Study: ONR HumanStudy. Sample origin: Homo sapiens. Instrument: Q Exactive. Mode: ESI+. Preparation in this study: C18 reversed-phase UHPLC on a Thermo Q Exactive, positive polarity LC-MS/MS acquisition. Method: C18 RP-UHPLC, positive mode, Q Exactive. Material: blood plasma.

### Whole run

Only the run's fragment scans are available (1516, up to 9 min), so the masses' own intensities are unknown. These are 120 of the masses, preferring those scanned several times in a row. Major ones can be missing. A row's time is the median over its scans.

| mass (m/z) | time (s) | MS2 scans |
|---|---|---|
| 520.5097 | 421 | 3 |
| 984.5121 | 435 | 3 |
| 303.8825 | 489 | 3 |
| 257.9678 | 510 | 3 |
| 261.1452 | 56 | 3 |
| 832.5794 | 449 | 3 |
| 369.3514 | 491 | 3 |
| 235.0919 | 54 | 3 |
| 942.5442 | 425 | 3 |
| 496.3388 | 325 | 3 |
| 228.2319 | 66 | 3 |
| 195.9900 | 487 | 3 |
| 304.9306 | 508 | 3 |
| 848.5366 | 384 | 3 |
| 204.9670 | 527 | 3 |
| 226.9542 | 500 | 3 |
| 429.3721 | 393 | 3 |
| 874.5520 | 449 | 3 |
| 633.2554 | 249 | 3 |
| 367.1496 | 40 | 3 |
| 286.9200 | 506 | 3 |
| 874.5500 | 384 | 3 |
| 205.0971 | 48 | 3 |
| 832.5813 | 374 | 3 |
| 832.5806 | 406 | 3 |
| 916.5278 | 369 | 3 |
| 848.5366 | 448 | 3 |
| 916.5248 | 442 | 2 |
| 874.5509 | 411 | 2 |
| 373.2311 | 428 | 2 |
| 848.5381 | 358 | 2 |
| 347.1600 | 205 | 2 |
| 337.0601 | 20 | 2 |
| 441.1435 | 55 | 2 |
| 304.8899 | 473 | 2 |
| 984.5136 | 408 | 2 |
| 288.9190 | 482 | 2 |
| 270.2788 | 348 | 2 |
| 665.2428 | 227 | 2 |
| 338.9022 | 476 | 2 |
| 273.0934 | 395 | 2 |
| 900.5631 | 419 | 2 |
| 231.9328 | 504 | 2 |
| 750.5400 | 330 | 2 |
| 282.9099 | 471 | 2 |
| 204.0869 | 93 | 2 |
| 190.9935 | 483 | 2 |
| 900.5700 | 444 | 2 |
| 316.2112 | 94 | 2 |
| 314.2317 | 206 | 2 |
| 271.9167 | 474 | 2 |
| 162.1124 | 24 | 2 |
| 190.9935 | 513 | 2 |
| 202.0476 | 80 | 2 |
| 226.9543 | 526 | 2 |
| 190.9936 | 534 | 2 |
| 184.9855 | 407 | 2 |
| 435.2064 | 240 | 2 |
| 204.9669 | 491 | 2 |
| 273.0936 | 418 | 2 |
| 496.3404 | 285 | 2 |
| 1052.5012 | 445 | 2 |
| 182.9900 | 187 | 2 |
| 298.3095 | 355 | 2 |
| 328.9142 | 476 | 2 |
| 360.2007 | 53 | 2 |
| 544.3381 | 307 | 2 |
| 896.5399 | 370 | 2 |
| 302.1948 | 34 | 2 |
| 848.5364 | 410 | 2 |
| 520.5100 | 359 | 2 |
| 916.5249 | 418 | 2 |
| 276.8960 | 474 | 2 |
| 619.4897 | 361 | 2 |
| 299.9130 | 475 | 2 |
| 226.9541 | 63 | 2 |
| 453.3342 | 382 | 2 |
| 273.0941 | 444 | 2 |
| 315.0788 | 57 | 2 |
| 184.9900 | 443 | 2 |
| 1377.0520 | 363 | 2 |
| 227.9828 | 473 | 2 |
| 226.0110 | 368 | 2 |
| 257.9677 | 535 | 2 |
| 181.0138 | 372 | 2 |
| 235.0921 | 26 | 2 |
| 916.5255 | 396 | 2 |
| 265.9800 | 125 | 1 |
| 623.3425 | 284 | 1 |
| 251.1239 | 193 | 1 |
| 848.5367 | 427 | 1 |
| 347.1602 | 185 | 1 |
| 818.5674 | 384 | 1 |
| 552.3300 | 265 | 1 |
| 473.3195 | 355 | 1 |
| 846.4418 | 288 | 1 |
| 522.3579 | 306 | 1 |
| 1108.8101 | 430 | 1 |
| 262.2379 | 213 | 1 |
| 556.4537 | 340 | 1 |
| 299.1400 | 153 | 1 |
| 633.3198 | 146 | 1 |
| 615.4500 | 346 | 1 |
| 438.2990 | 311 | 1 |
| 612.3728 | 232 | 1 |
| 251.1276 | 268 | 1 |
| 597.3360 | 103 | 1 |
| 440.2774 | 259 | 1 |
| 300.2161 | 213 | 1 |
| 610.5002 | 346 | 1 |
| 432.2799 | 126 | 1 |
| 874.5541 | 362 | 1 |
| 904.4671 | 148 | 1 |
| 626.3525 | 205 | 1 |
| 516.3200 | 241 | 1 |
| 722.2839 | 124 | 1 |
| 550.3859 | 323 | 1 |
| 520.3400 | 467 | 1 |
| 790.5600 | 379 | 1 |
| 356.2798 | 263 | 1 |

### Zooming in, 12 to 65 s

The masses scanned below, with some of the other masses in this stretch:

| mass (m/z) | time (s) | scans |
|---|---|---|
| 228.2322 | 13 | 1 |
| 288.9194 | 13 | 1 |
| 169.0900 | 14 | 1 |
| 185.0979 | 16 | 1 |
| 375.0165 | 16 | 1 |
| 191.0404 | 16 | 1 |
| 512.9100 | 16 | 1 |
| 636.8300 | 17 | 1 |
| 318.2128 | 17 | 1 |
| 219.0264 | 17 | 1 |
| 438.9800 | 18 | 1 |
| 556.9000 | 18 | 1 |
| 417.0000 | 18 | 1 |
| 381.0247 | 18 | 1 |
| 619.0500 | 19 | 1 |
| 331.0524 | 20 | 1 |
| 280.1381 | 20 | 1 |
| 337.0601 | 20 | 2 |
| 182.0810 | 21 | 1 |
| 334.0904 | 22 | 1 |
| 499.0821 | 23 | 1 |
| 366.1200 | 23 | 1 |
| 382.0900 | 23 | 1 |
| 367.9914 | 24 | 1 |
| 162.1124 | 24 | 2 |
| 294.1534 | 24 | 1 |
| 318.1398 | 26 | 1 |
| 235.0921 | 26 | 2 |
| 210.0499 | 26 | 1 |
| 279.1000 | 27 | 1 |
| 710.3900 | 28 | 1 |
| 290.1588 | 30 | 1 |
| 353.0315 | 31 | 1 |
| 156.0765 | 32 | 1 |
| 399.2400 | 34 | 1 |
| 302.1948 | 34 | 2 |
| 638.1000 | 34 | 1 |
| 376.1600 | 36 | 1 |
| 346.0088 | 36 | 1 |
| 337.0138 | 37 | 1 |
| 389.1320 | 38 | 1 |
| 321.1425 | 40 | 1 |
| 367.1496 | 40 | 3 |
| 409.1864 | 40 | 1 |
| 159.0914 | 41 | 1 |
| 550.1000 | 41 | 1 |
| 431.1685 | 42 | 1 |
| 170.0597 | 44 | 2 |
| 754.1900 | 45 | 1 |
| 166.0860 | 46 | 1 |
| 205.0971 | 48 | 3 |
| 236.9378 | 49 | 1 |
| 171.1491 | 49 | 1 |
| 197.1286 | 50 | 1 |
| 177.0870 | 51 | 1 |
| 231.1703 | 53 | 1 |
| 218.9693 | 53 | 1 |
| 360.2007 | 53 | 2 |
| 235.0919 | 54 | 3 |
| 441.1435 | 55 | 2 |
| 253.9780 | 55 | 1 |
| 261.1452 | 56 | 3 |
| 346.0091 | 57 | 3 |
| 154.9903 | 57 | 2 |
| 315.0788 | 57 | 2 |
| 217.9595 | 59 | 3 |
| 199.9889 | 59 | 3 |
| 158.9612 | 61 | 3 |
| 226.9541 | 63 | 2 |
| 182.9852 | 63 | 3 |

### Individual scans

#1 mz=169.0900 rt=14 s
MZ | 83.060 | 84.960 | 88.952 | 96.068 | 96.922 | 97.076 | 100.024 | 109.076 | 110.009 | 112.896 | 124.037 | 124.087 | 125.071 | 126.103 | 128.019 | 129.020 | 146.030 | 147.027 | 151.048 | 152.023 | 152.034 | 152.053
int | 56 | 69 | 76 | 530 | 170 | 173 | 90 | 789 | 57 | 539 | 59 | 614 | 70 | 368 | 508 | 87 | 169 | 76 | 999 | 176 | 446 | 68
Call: Not annotated.

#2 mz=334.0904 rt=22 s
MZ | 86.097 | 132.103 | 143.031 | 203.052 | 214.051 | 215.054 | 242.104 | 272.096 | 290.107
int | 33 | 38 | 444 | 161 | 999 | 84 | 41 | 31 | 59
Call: Likely formula C11H21NO7S ([M+Na]+, ion C11H21NNaO7S+). A better scan would help confirm this.
Annotated peaks:
m/z 214.051 C7H13NNaO3S+ (C4H8O4 lost)
m/z 203.052 C6H12NaO6+ (C5H9NOS lost)
m/z 143.031 C4H8NaO4+ (C7H13NO3S lost)

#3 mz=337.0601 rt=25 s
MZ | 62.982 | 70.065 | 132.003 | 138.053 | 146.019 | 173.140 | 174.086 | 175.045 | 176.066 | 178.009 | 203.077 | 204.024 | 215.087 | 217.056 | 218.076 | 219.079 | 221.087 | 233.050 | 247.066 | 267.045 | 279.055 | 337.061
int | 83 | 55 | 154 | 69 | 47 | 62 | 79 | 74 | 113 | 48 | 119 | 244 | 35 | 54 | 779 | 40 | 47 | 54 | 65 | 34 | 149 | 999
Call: By mass alone: 70.065 C4H8N+. Formula candidates: C13H13N4O5S+, score 0.31.

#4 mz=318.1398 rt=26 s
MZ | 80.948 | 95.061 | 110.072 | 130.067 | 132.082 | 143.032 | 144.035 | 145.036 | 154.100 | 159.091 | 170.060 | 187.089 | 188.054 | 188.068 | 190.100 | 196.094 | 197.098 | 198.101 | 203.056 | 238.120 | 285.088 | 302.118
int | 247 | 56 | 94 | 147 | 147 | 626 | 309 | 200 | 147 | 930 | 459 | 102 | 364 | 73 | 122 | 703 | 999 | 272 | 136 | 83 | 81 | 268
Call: By mass alone: 159.091 C10H11N2+, 95.061 C5H7N2+.

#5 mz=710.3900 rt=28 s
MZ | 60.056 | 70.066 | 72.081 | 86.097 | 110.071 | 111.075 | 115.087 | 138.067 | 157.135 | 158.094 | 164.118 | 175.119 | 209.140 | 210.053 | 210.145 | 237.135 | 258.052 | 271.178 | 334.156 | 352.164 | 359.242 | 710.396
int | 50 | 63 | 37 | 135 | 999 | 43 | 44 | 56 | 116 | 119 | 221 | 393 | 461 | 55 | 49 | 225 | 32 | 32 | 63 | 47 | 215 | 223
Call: By mass alone: 86.097 C5H12N+, 70.066 C4H8N+.

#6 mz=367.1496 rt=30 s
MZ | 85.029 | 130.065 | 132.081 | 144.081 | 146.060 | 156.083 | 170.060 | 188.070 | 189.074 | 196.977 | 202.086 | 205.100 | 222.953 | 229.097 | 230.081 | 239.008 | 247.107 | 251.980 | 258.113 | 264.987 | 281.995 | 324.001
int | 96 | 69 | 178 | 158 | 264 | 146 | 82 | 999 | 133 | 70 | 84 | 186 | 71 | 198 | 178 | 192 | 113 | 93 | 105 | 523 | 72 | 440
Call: [M+H]+ of C17H22N2O7; best candidate, uncertain: Tryptophan 2-C-mannoside, NC(Cc1c(C2OC(CO)C(O)C(O)C2O)[nH]c2ccccc12)C(=O)O.
Chance of each structure for C17H22N2O7 [M+H]+:
Tryptophan 2-C-mannoside, NC(Cc1c(C2OC(CO)C(O)C(O)C2O)[nH]c2ccccc12)C(=O)O, p=0.54
1-beta-D-Glucopyranosyl-L-tryptophan, NC(Cc1cn(C2OC(CO)C(O)C(O)C2O)c2ccccc12)C(=O)O, p=0.17
not listed, p=0.29
Annotated peaks:
m/z 258.113 C15H16NO3+ (C2H7NO4 lost)
m/z 247.107 C13H15N2O3+ (C4H8O4 lost)
m/z 230.081 C13H12NO3+ (C4H11NO4 lost)
m/z 229.097 C13H13N2O2+ (C4H10O5 lost)
m/z 205.100 C16H13+
m/z 202.086 C12H12NO2+ (C5H11NO5 lost)
m/z 188.070 C11H10NO2+ (C6H13NO5 lost)
m/z 170.060 C11H8NO+ (C6H15NO6 lost)
m/z 146.060 C9H8NO+
m/z 144.081 C10H10N+
m/z 132.081 C9H10N+
m/z 130.065 C9H8N+
m/z 85.029 C4H5O2+

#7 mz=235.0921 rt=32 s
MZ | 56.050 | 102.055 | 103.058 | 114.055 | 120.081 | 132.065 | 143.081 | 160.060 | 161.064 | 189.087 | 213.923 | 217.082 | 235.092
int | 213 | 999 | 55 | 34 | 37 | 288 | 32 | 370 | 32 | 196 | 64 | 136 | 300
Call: [M+H]+ of C8H14N2O6, probably Ethylenediaminetriacetic acid, O=C(O)CNCCN(CC(=O)O)CC(=O)O. Class: Carboxylic acids and derivatives.
Chance of each structure for C8H14N2O6 [M+H]+:
Ethylenediaminetriacetic acid, O=C(O)CNCCN(CC(=O)O)CC(=O)O, p=0.71
not listed, p=0.29
Annotated peaks:
m/z 235.092 C8H15N2O6+ precursor
m/z 217.082 C8H13N2O5+ (H2O lost)
m/z 189.087 C7H13N2O4+ (CH2O2 lost)
m/z 160.060 C6H10NO4+ (*CCN(CC(=O)O)CC(=O)O)
m/z 132.065 C5H10NO3+ (C3H5NO3 lost)
m/z 102.055 C4H8NO2+ (*CCNCC(=O)O)
m/z 56.050 C3H6N+ (C5H9NO6 lost)

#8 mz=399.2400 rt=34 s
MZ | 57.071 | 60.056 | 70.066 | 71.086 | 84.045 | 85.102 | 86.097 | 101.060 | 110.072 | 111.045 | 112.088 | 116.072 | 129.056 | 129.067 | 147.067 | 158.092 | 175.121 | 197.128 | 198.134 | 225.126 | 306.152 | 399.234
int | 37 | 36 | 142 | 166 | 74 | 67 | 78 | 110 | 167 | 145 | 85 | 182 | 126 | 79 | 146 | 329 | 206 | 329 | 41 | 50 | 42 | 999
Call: By mass alone: 111.045 C6H7O2+, 86.097 C5H12N+, 85.102 C6H13+, 84.045 C4H6NO+, 71.086 C5H11+, 70.066 C4H8N+, 57.071 C4H9+.

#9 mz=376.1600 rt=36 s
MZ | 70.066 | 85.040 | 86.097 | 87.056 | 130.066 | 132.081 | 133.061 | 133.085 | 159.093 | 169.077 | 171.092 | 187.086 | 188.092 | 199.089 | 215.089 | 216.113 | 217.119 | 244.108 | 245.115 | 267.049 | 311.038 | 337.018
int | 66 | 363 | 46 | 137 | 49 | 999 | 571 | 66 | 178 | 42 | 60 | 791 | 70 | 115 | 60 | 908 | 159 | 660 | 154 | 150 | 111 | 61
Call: [M+H]+ of C17H21N5O5; a weak lead is NCC(=O)NC(Cc1c[nH]c2ccccc12)C(=O)NC(CC(N)=O)C(=O)O or something close to it.
Annotated peaks:
m/z 244.108 C13H14N3O2+ (C4H8N2O3 lost)
m/z 216.113 C12H14N3O+ (C5H8N2O4 lost)
m/z 187.086 C11H11N2O+ (C6H11N3O4 lost)
m/z 171.092 C11H11N2+
m/z 169.077 C11H9N2+
m/z 133.061 C4H9N2O3+
m/z 132.081 C9H10N+
m/z 130.066 C9H8N+
m/z 87.056 C3H7N2O+
m/z 86.097 C5H12N+
m/z 85.040 C3H5N2O+
m/z 70.066 C4H8N+

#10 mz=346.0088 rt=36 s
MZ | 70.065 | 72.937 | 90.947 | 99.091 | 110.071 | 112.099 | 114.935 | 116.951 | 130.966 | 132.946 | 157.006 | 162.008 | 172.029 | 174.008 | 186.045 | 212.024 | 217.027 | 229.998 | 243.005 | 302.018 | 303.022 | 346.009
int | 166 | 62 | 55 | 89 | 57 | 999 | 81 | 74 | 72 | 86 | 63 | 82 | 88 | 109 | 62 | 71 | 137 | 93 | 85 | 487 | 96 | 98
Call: Precursor loses CO2 to 302.018. By mass alone: 99.091 C5H11N2+, 70.065 C4H8N+.

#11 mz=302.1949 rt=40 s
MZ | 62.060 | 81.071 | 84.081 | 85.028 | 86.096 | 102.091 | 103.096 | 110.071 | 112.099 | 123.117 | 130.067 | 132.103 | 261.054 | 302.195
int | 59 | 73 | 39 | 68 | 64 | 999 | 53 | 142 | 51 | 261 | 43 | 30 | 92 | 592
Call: [M+H]+ of C15H27NO5; best candidate, uncertain: CC1(C)CC(OC(=O)CCC(=O)O)CC(C)(C)N1CCO.
Chance of each structure for C15H27NO5 [M+H]+:
CC1(C)CC(OC(=O)CCC(=O)O)CC(C)(C)N1CCO, p=0.62
CC1(C)CC(O)CC(C)(C)N1CCOC(=O)CCC(=O)O, p=0.05
CCON1C(C)(C)CC(OC(=O)CCC(=O)O)CC1(C)C, p=0.04
CC(O)N1C(C)(C)CC(OC(=O)CCC(=O)O)CC1(C)C, p=0.03
not listed, p=0.26
Annotated peaks:
m/z 302.195 C15H28NO5+ precursor
m/z 123.117 C9H15+ (C6H13NO5 lost)
m/z 102.091 C5H12NO+
m/z 86.096 C5H12N+
m/z 85.028 C4H5O2+
m/z 81.071 C6H9+
m/z 62.060 C2H8NO+

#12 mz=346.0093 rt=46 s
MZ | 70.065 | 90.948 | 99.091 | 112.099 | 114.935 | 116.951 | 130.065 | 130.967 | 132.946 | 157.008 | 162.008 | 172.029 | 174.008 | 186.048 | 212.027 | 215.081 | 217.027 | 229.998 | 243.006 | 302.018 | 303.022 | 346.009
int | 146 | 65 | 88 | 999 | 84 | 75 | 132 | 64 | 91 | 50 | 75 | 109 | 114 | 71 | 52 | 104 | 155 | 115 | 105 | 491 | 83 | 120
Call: Precursor loses CO2 to 302.018. By mass alone: 130.065 C9H8N+, 99.091 C5H11N2+, 70.065 C4H8N+.

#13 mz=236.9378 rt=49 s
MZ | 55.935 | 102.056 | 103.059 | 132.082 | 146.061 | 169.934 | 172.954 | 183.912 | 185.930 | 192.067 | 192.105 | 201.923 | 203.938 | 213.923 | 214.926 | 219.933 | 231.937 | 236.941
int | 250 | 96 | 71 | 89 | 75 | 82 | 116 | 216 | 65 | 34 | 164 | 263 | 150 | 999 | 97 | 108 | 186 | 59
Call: Likely inorganic or metal-containing ion.

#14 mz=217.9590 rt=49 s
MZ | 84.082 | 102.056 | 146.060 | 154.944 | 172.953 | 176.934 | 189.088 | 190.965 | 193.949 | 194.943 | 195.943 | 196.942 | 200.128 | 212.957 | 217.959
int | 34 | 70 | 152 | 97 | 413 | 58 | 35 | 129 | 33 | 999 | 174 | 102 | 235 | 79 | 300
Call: Likely inorganic or metal-containing ion.

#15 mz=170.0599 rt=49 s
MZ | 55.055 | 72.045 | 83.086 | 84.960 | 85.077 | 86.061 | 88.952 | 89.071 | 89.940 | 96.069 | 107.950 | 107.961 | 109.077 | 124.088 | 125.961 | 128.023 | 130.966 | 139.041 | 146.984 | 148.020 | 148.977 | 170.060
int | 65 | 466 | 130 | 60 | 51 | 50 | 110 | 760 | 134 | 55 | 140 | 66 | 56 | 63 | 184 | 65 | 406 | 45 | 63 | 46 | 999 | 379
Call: Ion formula probably C11H8NO+. May be an in-source fragment. Much of the strong signal is not assigned to this ion.

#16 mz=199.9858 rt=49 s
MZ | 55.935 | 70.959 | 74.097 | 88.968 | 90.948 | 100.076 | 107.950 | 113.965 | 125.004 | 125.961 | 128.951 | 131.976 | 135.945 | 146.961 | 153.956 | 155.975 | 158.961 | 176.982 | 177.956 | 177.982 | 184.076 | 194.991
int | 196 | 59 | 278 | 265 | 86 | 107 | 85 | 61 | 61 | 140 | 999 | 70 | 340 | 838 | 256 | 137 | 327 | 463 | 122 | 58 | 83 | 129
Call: Likely inorganic or metal-containing ion.

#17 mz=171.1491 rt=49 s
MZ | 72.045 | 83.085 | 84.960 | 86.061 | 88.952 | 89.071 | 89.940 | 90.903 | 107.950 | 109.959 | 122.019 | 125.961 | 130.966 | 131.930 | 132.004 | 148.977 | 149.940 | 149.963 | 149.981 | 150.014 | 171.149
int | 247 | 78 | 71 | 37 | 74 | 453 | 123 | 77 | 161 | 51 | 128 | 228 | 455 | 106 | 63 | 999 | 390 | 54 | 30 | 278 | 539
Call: Ion formula probably C9H19N2O+. A better scan would help confirm this. Much of the strong signal is not assigned to this ion.

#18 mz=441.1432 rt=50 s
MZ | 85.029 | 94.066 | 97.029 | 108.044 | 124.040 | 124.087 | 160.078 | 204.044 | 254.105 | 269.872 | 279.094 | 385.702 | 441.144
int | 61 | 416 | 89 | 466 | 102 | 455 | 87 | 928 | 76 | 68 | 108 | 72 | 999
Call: [M+H]+ of C18H24N4O7S, probably Cc1cc(C)nc(NS(=O)(=O)c2ccc(NC3OC(CO)C(O)C(O)C3O)cc2)n1. Class: Benzene and substituted derivatives.
Chance of each structure for C18H24N4O7S [M+H]+:
Cc1cc(C)nc(NS(=O)(=O)c2ccc(NC3OC(CO)C(O)C(O)C3O)cc2)n1, p=0.71
not listed, p=0.29
Annotated peaks:
m/z 441.144 C18H25N4O7S+ precursor
m/z 254.105 C9H20NO5S+ (C9H5N3O2 lost)
m/z 124.087 C6H10N3+ (*Nc1nc(C)cc(C)n1)
m/z 124.040 C6H6NO2+
m/z 108.044 C6H6NO+
m/z 97.029 C5H5O2+
m/z 94.066 C6H8N+
m/z 85.029 C4H5O2+

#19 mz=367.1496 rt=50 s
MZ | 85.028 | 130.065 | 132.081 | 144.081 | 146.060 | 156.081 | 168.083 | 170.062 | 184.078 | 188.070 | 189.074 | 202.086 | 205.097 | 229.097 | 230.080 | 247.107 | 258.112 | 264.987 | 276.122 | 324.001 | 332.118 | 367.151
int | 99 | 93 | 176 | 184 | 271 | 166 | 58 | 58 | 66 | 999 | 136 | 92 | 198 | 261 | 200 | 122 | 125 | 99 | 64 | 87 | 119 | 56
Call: [M+H]+ of C17H22N2O7; best candidate, uncertain: Tryptophan 2-C-mannoside, NC(Cc1c(C2OC(CO)C(O)C(O)C2O)[nH]c2ccccc12)C(=O)O.
Chance of each structure for C17H22N2O7 [M+H]+:
Tryptophan 2-C-mannoside, NC(Cc1c(C2OC(CO)C(O)C(O)C2O)[nH]c2ccccc12)C(=O)O, p=0.53
1-beta-D-Glucopyranosyl-L-tryptophan, NC(Cc1cn(C2OC(CO)C(O)C(O)C2O)c2ccccc12)C(=O)O, p=0.17
not listed, p=0.30
Annotated peaks:
m/z 367.151 C17H23N2O7+ precursor
m/z 276.122 C15H18NO4+ (C2H5NO3 lost)
m/z 258.112 C15H16NO3+ (C2H7NO4 lost)
m/z 247.107 C13H15N2O3+ (C4H8O4 lost)
m/z 230.080 C13H12NO3+ (C4H11NO4 lost)
m/z 229.097 C13H13N2O2+ (C4H10O5 lost)
m/z 205.097 C11H13N2O2+ (C6H10O5 lost)
m/z 202.086 C12H12NO2+ (C5H11NO5 lost)
m/z 188.070 C11H10NO2+ (C6H13NO5 lost)
m/z 156.081 C11H10N+
m/z 146.060 C9H8NO+
m/z 144.081 C10H10N+
m/z 132.081 C9H10N+
m/z 130.065 C9H8N+
m/z 85.028 C4H5O2+

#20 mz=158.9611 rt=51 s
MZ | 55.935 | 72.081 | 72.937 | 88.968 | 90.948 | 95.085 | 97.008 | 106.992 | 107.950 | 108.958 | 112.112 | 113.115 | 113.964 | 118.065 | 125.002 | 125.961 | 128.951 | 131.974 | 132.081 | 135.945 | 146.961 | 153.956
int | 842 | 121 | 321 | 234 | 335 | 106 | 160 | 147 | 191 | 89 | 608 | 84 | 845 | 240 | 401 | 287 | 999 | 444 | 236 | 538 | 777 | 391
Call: Likely inorganic or metal-containing ion.

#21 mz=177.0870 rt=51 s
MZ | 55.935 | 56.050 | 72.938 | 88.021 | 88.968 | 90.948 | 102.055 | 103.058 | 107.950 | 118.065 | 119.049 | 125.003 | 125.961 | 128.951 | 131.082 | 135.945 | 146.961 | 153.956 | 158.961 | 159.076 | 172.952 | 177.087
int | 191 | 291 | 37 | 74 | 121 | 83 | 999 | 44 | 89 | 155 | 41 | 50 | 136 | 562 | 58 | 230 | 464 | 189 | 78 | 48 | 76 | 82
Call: [M+H]+ of C6H12N2O4; best candidate, uncertain: Ethylenediaminediacetic acid, O=C(O)CNCCNCC(=O)O. Much of the strong signal is not assigned to this ion.

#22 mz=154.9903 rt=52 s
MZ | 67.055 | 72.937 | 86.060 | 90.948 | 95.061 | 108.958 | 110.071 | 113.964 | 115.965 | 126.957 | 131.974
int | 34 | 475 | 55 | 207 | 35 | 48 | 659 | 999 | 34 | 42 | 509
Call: Likely inorganic or metal-containing ion.

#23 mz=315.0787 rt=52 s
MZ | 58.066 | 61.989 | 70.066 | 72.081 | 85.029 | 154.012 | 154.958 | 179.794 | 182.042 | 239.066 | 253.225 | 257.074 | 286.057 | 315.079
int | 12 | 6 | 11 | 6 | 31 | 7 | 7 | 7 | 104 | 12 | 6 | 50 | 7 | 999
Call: [M+Na]+ of C10H16N2O8; best candidate, uncertain: EDTA, O=C(O)CN(CCN(CC(=O)O)CC(=O)O)CC(=O)O. Class: Carboxylic acids and derivatives.
Chance of each structure for C10H16N2O8 [M+Na]+:
EDTA, O=C(O)CN(CCN(CC(=O)O)CC(=O)O)CC(=O)O, p=0.54
O=CC(O)N(CCN(CC(=O)O)CC(=O)O)CC(=O)O, p=0.08
O=C(O)COCC(=O)NCCNC(=O)COCC(=O)O, p=0.04
not listed, p=0.34
Annotated peaks:
m/z 315.079 C10H16N2NaO8+ precursor
m/z 257.074 C8H14N2NaO6+ (C2H2O2 lost)
m/z 239.066 C10H11N2O5+
m/z 182.042 C6H9NNaO4+ (C4H7NO4 lost)
m/z 154.958 C3NaO6+ (C7H16N2O2 lost)
m/z 85.029 C4H5O2+
m/z 72.081 C4H10N+
m/z 70.066 C4H8N+
m/z 58.066 C3H8N+

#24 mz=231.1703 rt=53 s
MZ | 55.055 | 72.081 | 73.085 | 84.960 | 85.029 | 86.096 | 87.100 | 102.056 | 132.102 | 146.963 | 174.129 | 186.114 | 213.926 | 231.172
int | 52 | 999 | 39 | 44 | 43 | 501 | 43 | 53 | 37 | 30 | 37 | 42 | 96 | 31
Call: Likely formula C11H22N2O3 ([M+H]+, ion C11H23N2O3+).
Chance of each structure for C11H22N2O3 [M+H]+:
Valylleucine, CC(C)CC(NC(=O)C(N)C(C)C)C(=O)O, p=0.13
ValylIsoleucine, CCC(C)C(NC(=O)C(N)C(C)C)C(=O)O, p=0.09
not listed, p=0.78
Annotated peaks:
m/z 231.172 C11H23N2O3+ precursor
m/z 186.114 C9H16NO3+ (C2H7N lost)
m/z 102.056 C4H8NO2+ (C7H15NO lost)
m/z 86.096 C5H12N+ (C6H11NO3 lost)
m/z 85.029 C4H5O2+ (C7H18N2O lost)
m/z 72.081 C4H10N+ (C7H13NO3 lost)
m/z 55.055 C4H7+ (C7H16N2O3 lost)

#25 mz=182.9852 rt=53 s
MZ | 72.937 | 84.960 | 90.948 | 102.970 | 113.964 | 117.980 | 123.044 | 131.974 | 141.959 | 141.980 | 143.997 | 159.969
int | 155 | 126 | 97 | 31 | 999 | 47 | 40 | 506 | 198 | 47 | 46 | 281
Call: Likely inorganic or metal-containing ion.

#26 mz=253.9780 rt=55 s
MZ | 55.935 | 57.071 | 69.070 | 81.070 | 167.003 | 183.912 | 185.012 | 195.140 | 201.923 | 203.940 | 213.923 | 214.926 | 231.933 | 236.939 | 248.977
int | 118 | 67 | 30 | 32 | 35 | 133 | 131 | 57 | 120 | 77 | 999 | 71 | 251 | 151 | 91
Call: Reads as iron adduct ion (FeC10H11O2Cl+).

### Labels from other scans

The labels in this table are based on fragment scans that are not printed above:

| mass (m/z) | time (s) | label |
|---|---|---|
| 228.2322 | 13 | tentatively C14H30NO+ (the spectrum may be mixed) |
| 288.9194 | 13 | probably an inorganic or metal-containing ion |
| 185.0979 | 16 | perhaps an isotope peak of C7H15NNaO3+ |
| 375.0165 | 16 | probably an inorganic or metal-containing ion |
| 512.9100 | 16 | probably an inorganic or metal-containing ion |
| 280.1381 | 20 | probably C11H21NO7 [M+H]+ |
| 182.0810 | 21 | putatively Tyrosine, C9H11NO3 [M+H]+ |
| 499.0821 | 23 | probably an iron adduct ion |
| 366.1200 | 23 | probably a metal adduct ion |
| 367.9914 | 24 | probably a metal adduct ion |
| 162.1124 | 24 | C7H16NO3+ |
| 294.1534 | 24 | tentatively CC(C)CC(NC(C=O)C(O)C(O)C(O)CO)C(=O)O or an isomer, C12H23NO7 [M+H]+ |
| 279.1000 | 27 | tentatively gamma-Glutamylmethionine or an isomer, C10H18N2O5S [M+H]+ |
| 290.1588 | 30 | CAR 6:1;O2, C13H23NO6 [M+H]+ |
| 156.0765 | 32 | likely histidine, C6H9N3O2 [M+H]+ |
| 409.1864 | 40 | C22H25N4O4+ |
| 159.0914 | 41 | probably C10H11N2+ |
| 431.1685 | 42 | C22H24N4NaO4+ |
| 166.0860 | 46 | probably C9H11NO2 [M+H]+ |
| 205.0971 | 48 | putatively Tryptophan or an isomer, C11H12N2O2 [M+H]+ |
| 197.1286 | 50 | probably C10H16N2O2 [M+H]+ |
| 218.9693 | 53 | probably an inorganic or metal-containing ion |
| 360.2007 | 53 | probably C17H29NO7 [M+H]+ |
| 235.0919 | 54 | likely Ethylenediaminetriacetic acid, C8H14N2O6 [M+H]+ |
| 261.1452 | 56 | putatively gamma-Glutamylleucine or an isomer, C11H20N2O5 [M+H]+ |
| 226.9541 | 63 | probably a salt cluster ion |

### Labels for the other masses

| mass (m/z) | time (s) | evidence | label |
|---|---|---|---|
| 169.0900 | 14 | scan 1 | no label |
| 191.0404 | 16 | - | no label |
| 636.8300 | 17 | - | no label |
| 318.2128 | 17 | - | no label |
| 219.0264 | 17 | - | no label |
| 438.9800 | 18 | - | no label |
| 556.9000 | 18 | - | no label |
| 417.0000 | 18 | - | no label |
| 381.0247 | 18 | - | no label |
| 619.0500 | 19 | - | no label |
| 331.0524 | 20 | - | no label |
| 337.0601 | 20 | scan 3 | no label |
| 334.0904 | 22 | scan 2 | probably C11H21NO7S [M+Na]+ |
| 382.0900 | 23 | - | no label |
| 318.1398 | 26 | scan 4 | no label |
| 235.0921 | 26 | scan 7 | likely Ethylenediaminetriacetic acid, C8H14N2O6 [M+H]+ |
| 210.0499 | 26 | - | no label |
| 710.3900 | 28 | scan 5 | no label |
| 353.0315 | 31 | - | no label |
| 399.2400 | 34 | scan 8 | no label |
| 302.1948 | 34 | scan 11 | tentatively CC1(C)CC(OC(=O)CCC(=O)O)CC(C)(C)N1CCO, C15H27NO5 [M+H]+, usually a lab contaminant |
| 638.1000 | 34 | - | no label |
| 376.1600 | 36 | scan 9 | tentatively NCC(=O)NC(Cc1c[nH]c2ccccc12)C(=O)NC(CC(N)=O)C(=O)O or an isomer, C17H21N5O5 [M+H]+ |
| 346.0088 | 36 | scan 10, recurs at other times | no label (perhaps background, or a peak's tail) |
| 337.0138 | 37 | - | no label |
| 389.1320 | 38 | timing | probably [M+Na]+ of the molecule that gives 367.1496 (tentatively Tryptophan 2-C-mannoside) |
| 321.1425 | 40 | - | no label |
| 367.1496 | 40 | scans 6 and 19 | tentatively Tryptophan 2-C-mannoside, C17H22N2O7 [M+H]+ |
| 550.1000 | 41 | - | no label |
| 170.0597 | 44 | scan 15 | tentatively C11H8NO+ (the spectrum may be mixed) |
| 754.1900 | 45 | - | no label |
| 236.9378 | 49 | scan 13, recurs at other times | probably an inorganic or metal-containing ion (perhaps background, or a peak's tail) |
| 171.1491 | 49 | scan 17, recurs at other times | tentatively C9H19N2O+ (the spectrum may be mixed) (perhaps background, or a peak's tail) |
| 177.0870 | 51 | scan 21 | tentatively Ethylenediaminediacetic acid, C6H12N2O4 [M+H]+ (the spectrum may be mixed) |
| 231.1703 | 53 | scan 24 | probably C11H22N2O3 [M+H]+ |
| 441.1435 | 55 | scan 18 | likely Cc1cc(C)nc(NS(=O)(=O)c2ccc(NC3OC(CO)C(O)C(O)C3O)cc2)n1, C18H24N4O7S [M+H]+ |
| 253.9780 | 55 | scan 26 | probably an iron adduct ion |
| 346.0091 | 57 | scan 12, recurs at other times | no label (perhaps background, or a peak's tail) |
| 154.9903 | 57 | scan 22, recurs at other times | probably an inorganic or metal-containing ion (perhaps background, or a peak's tail) |
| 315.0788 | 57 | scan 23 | tentatively EDTA, C10H16N2O8 [M+Na]+, usually a lab contaminant |
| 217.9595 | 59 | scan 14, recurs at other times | probably an inorganic or metal-containing ion (perhaps background, or a peak's tail) |
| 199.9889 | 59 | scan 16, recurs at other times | probably an inorganic or metal-containing ion (perhaps background, or a peak's tail) |
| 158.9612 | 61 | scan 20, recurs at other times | probably an inorganic or metal-containing ion (perhaps background, or a peak's tail) |
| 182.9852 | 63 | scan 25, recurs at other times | probably an inorganic or metal-containing ion (perhaps background, or a peak's tail) |

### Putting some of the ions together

- At 40 s, 2 masses probably come from one molecule, tentatively Tryptophan 2-C-mannoside (C17H22N2O7): 367.1496 [M+H]+ and 389.1320 [M+Na]+.